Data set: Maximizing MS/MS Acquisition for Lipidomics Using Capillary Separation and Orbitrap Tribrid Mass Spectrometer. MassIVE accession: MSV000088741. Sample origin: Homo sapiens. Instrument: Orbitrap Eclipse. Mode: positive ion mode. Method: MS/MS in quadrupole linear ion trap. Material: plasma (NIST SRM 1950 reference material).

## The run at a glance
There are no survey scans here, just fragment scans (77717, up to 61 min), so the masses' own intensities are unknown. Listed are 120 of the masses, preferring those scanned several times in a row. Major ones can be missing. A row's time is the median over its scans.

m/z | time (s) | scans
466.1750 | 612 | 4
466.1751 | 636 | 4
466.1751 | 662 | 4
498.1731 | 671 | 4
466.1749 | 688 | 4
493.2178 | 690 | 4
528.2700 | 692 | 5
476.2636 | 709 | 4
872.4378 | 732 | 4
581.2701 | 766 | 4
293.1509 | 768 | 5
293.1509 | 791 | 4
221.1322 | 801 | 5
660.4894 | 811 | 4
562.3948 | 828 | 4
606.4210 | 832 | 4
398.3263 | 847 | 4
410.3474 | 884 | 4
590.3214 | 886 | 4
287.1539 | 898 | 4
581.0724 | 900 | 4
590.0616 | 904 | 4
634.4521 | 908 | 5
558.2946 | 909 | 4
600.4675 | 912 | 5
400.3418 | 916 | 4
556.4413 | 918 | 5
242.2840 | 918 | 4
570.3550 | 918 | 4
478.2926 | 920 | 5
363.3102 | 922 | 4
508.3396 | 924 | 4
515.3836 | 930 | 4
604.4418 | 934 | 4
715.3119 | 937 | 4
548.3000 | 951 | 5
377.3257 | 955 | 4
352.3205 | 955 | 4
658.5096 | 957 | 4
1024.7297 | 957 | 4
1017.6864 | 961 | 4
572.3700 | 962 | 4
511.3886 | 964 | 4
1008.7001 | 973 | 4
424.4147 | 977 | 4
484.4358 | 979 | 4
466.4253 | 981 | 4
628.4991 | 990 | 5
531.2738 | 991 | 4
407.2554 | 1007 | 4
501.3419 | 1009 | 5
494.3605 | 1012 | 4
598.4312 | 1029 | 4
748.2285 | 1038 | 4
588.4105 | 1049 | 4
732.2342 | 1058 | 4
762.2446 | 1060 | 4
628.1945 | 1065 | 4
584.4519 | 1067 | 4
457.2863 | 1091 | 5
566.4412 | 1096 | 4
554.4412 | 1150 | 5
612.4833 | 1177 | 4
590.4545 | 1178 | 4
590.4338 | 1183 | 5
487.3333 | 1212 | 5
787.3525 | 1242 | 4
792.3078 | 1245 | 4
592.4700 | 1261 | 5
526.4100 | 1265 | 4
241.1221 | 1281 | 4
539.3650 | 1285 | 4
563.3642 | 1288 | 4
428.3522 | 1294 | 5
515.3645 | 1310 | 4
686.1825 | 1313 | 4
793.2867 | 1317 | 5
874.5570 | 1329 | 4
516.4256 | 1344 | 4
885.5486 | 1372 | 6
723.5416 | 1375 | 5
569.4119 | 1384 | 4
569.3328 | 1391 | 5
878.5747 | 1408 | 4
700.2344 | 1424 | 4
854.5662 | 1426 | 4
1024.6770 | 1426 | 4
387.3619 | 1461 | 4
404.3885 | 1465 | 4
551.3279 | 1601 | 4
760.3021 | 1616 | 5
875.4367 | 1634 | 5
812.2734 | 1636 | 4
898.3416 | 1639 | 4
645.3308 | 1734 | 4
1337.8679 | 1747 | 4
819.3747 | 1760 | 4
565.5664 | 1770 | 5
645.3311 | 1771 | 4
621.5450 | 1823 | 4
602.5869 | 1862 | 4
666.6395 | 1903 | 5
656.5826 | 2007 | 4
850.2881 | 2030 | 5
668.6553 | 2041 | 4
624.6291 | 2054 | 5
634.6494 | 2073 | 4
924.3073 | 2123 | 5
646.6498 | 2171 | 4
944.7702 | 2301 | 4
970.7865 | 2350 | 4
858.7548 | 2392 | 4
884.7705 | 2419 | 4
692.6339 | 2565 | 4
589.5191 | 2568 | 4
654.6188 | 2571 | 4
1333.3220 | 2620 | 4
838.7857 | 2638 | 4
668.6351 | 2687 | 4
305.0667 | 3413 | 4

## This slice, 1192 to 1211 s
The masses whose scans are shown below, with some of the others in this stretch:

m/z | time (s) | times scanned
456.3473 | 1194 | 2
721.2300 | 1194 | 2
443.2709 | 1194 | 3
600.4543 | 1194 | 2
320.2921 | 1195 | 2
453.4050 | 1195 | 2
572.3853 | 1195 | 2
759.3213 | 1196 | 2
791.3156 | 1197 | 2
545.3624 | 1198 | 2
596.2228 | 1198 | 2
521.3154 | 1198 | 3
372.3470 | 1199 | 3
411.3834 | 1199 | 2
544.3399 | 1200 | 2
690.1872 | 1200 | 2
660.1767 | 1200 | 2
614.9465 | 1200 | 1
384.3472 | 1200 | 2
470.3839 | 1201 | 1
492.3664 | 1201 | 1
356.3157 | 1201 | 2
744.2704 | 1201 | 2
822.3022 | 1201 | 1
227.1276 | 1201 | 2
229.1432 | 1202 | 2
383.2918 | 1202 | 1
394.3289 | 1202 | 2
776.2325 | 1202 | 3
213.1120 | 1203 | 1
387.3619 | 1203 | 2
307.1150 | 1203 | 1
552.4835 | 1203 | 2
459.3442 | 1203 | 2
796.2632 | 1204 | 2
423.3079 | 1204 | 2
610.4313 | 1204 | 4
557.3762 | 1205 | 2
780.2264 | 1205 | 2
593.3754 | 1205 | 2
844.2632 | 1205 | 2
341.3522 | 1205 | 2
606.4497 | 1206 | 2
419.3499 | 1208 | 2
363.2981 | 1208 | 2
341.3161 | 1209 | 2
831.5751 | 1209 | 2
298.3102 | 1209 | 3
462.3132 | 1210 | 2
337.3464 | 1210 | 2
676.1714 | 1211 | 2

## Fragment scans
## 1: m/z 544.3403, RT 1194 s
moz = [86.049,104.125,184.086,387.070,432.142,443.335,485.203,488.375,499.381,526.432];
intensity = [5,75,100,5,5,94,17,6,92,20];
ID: Tentative composition C28H51NO7P+.

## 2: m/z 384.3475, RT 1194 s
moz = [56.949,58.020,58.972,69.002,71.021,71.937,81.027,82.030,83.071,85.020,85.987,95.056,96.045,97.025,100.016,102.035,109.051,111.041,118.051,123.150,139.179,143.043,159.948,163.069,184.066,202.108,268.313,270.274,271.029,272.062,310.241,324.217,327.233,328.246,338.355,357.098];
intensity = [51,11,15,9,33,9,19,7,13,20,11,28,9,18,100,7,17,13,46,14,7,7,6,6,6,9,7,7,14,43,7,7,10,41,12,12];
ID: Tentative composition C23H46NO3+.

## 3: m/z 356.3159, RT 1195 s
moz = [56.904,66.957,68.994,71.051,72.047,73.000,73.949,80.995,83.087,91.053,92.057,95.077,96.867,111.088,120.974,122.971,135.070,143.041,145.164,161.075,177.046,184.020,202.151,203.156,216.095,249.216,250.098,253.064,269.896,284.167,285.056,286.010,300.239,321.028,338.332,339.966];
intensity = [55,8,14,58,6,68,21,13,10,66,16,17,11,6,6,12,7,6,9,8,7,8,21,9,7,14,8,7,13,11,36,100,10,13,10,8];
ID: Tentative composition C21H42NO3+. Much of the strong signal is not assigned to this ion.

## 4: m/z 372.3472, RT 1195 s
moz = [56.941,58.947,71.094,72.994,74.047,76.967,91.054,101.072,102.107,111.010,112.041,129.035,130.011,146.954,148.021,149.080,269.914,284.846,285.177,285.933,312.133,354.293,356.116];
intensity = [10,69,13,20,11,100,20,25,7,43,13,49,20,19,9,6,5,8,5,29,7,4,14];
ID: Tentative composition C22H46NO3+. Much of the strong signal is not assigned to this ion.

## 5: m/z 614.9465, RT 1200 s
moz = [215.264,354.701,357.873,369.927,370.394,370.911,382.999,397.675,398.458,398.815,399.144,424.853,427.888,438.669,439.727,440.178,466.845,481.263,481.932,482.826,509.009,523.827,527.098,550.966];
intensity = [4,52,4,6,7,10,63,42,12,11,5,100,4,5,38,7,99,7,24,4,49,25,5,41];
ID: Reads as inorganic or metal-containing ion.

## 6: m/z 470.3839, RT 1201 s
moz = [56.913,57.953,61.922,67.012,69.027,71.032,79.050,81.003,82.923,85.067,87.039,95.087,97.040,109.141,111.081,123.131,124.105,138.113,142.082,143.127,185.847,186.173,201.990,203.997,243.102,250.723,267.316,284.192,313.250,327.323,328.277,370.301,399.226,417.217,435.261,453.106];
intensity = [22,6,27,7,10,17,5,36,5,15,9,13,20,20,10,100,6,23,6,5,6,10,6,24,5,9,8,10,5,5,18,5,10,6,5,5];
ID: Tentative composition C27H52NO5+. This ion alone may not settle the call. Much of the strong signal is not assigned to this ion.

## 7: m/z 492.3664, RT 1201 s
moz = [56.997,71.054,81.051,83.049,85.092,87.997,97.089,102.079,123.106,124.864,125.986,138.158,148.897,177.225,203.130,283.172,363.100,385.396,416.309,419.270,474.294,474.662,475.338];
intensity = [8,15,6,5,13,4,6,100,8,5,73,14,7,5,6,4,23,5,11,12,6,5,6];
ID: No formula scored well. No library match.

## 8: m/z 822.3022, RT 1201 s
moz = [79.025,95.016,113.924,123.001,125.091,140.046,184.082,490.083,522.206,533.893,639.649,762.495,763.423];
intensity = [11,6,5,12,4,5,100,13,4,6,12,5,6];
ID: Tentative composition C35H52NO21+. This ion alone may not settle the call.

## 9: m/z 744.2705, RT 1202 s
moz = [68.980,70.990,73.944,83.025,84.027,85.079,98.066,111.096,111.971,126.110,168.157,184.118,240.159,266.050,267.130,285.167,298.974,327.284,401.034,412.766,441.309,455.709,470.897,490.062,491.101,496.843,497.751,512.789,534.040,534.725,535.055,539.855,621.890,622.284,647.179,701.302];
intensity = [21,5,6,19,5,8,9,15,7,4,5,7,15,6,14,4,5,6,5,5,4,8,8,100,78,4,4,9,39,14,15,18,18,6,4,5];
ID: Tentative composition C33H46NO18+. A better scan would help confirm this.

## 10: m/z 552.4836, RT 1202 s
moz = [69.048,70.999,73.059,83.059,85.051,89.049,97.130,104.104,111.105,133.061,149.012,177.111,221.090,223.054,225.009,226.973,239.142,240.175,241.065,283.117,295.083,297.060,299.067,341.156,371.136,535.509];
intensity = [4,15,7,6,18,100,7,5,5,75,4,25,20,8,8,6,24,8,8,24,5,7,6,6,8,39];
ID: Ion formula C30H66NO7+; adduct and structure open. A better scan would help confirm this. Much of the strong signal is not assigned to this ion.

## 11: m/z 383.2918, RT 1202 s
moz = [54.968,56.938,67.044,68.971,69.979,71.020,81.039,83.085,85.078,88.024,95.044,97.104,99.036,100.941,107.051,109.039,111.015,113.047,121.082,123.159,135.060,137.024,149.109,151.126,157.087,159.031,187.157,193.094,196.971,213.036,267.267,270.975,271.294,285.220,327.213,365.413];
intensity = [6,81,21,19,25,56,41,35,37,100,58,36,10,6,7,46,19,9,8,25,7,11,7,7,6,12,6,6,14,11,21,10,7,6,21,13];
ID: No formula scored well. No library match.

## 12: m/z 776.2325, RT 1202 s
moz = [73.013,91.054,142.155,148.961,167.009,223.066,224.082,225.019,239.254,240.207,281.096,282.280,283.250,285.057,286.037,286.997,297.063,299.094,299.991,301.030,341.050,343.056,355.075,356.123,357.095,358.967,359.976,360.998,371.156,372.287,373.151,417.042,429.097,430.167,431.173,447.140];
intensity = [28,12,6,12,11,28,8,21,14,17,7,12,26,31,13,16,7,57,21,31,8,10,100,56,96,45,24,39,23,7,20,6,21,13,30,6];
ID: Reads as siloxane background ion. A better scan would help confirm this.

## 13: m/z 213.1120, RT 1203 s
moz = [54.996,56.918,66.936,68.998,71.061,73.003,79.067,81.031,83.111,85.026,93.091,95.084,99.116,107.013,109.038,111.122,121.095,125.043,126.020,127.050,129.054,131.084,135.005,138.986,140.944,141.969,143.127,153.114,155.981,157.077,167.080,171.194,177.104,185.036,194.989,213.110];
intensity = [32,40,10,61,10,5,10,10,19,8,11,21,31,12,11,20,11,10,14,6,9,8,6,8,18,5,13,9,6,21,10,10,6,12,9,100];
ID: No formula scored well. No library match.

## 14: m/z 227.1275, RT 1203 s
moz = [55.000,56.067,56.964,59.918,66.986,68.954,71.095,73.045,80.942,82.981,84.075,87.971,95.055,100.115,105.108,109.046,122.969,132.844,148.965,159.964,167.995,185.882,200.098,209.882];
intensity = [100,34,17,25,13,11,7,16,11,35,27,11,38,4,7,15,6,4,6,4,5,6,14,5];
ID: Ion formula C12H19O4+; adduct and structure open. A better scan would help confirm this. Much of the strong signal is not assigned to this ion.

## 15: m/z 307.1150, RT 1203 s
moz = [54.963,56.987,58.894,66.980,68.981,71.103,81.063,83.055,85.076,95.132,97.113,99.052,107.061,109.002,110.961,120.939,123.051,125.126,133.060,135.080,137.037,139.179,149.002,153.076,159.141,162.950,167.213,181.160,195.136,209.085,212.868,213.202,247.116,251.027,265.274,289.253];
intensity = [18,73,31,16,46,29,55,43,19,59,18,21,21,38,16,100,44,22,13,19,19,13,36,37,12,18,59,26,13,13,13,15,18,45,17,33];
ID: No formula scored well. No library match.

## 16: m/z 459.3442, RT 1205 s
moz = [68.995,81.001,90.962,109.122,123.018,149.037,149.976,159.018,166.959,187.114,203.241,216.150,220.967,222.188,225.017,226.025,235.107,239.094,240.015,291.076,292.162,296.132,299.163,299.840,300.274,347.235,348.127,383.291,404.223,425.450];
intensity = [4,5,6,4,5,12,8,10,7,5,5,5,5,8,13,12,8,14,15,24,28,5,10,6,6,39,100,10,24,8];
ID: Reads as siloxane background ion. A better scan would help confirm this.

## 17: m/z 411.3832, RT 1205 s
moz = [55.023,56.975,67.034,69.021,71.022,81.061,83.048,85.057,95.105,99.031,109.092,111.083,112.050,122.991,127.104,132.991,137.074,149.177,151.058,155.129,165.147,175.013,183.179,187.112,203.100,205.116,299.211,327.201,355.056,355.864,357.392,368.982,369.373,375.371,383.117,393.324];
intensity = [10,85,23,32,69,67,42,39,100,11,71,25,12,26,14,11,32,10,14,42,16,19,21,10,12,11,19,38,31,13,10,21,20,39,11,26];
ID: No formula scored well. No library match.

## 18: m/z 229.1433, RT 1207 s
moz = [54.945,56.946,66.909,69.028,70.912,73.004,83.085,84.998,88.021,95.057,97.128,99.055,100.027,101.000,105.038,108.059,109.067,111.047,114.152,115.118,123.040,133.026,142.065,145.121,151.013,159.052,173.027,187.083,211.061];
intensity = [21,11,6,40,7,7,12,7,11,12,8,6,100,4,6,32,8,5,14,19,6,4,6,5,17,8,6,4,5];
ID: Tentative composition C12H21O4+. This ion alone may not settle the call. Much of the strong signal is not assigned to this ion.

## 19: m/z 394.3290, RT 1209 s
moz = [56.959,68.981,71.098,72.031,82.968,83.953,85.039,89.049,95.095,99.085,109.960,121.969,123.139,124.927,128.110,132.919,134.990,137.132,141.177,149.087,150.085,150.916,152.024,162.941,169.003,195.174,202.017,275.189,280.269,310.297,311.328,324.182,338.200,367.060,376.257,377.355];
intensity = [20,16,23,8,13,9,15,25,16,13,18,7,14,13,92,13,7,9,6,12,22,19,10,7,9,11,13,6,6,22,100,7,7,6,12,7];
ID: Tentative composition C22H45NNaO3+. This ion alone may not settle the call.

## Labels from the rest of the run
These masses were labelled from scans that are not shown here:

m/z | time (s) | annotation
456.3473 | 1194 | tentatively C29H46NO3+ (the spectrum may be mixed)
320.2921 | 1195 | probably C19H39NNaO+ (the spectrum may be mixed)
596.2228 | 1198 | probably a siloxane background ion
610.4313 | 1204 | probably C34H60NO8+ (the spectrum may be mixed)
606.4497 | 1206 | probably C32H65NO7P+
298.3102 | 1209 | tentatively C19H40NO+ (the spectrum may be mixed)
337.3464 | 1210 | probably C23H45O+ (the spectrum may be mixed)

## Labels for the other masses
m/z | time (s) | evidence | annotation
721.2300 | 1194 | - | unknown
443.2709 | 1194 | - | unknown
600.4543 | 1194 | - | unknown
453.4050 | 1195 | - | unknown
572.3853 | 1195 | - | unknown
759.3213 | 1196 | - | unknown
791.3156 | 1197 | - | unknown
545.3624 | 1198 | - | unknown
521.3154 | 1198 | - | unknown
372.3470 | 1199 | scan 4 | tentatively C22H46NO3+ (the spectrum may be mixed)
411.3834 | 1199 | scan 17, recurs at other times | unknown (perhaps background, or a peak's tail)
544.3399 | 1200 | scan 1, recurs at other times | tentatively C28H51NO7P+ (perhaps background, or a peak's tail)
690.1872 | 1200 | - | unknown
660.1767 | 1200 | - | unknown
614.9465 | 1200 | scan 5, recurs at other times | probably an inorganic or metal-containing ion (perhaps background, or a peak's tail)
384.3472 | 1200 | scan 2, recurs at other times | tentatively C23H46NO3+ (perhaps background, or a peak's tail)
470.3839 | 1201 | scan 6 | tentatively C27H52NO5+ (the spectrum may be mixed)
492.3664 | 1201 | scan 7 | unknown
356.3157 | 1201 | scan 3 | tentatively C21H42NO3+ (the spectrum may be mixed)
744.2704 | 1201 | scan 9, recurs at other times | tentatively C33H46NO18+ (perhaps background, or a peak's tail)
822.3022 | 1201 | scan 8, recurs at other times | tentatively C35H52NO21+ (perhaps background, or a peak's tail)
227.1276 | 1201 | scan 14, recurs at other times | probably C12H19O4+ (the spectrum may be mixed) (perhaps background, or a peak's tail)
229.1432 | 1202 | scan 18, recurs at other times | tentatively C12H21O4+ (the spectrum may be mixed) (perhaps background, or a peak's tail)
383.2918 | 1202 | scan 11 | unknown
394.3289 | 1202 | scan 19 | tentatively C22H45NNaO3+
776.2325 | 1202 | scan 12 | probably a siloxane background ion
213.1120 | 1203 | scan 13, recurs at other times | unknown (perhaps background, or a peak's tail)
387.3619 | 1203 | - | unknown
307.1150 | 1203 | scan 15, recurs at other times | unknown (perhaps background, or a peak's tail)
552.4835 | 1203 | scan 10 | probably C30H66NO7+ (the spectrum may be mixed)
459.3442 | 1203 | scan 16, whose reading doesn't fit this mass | unknown
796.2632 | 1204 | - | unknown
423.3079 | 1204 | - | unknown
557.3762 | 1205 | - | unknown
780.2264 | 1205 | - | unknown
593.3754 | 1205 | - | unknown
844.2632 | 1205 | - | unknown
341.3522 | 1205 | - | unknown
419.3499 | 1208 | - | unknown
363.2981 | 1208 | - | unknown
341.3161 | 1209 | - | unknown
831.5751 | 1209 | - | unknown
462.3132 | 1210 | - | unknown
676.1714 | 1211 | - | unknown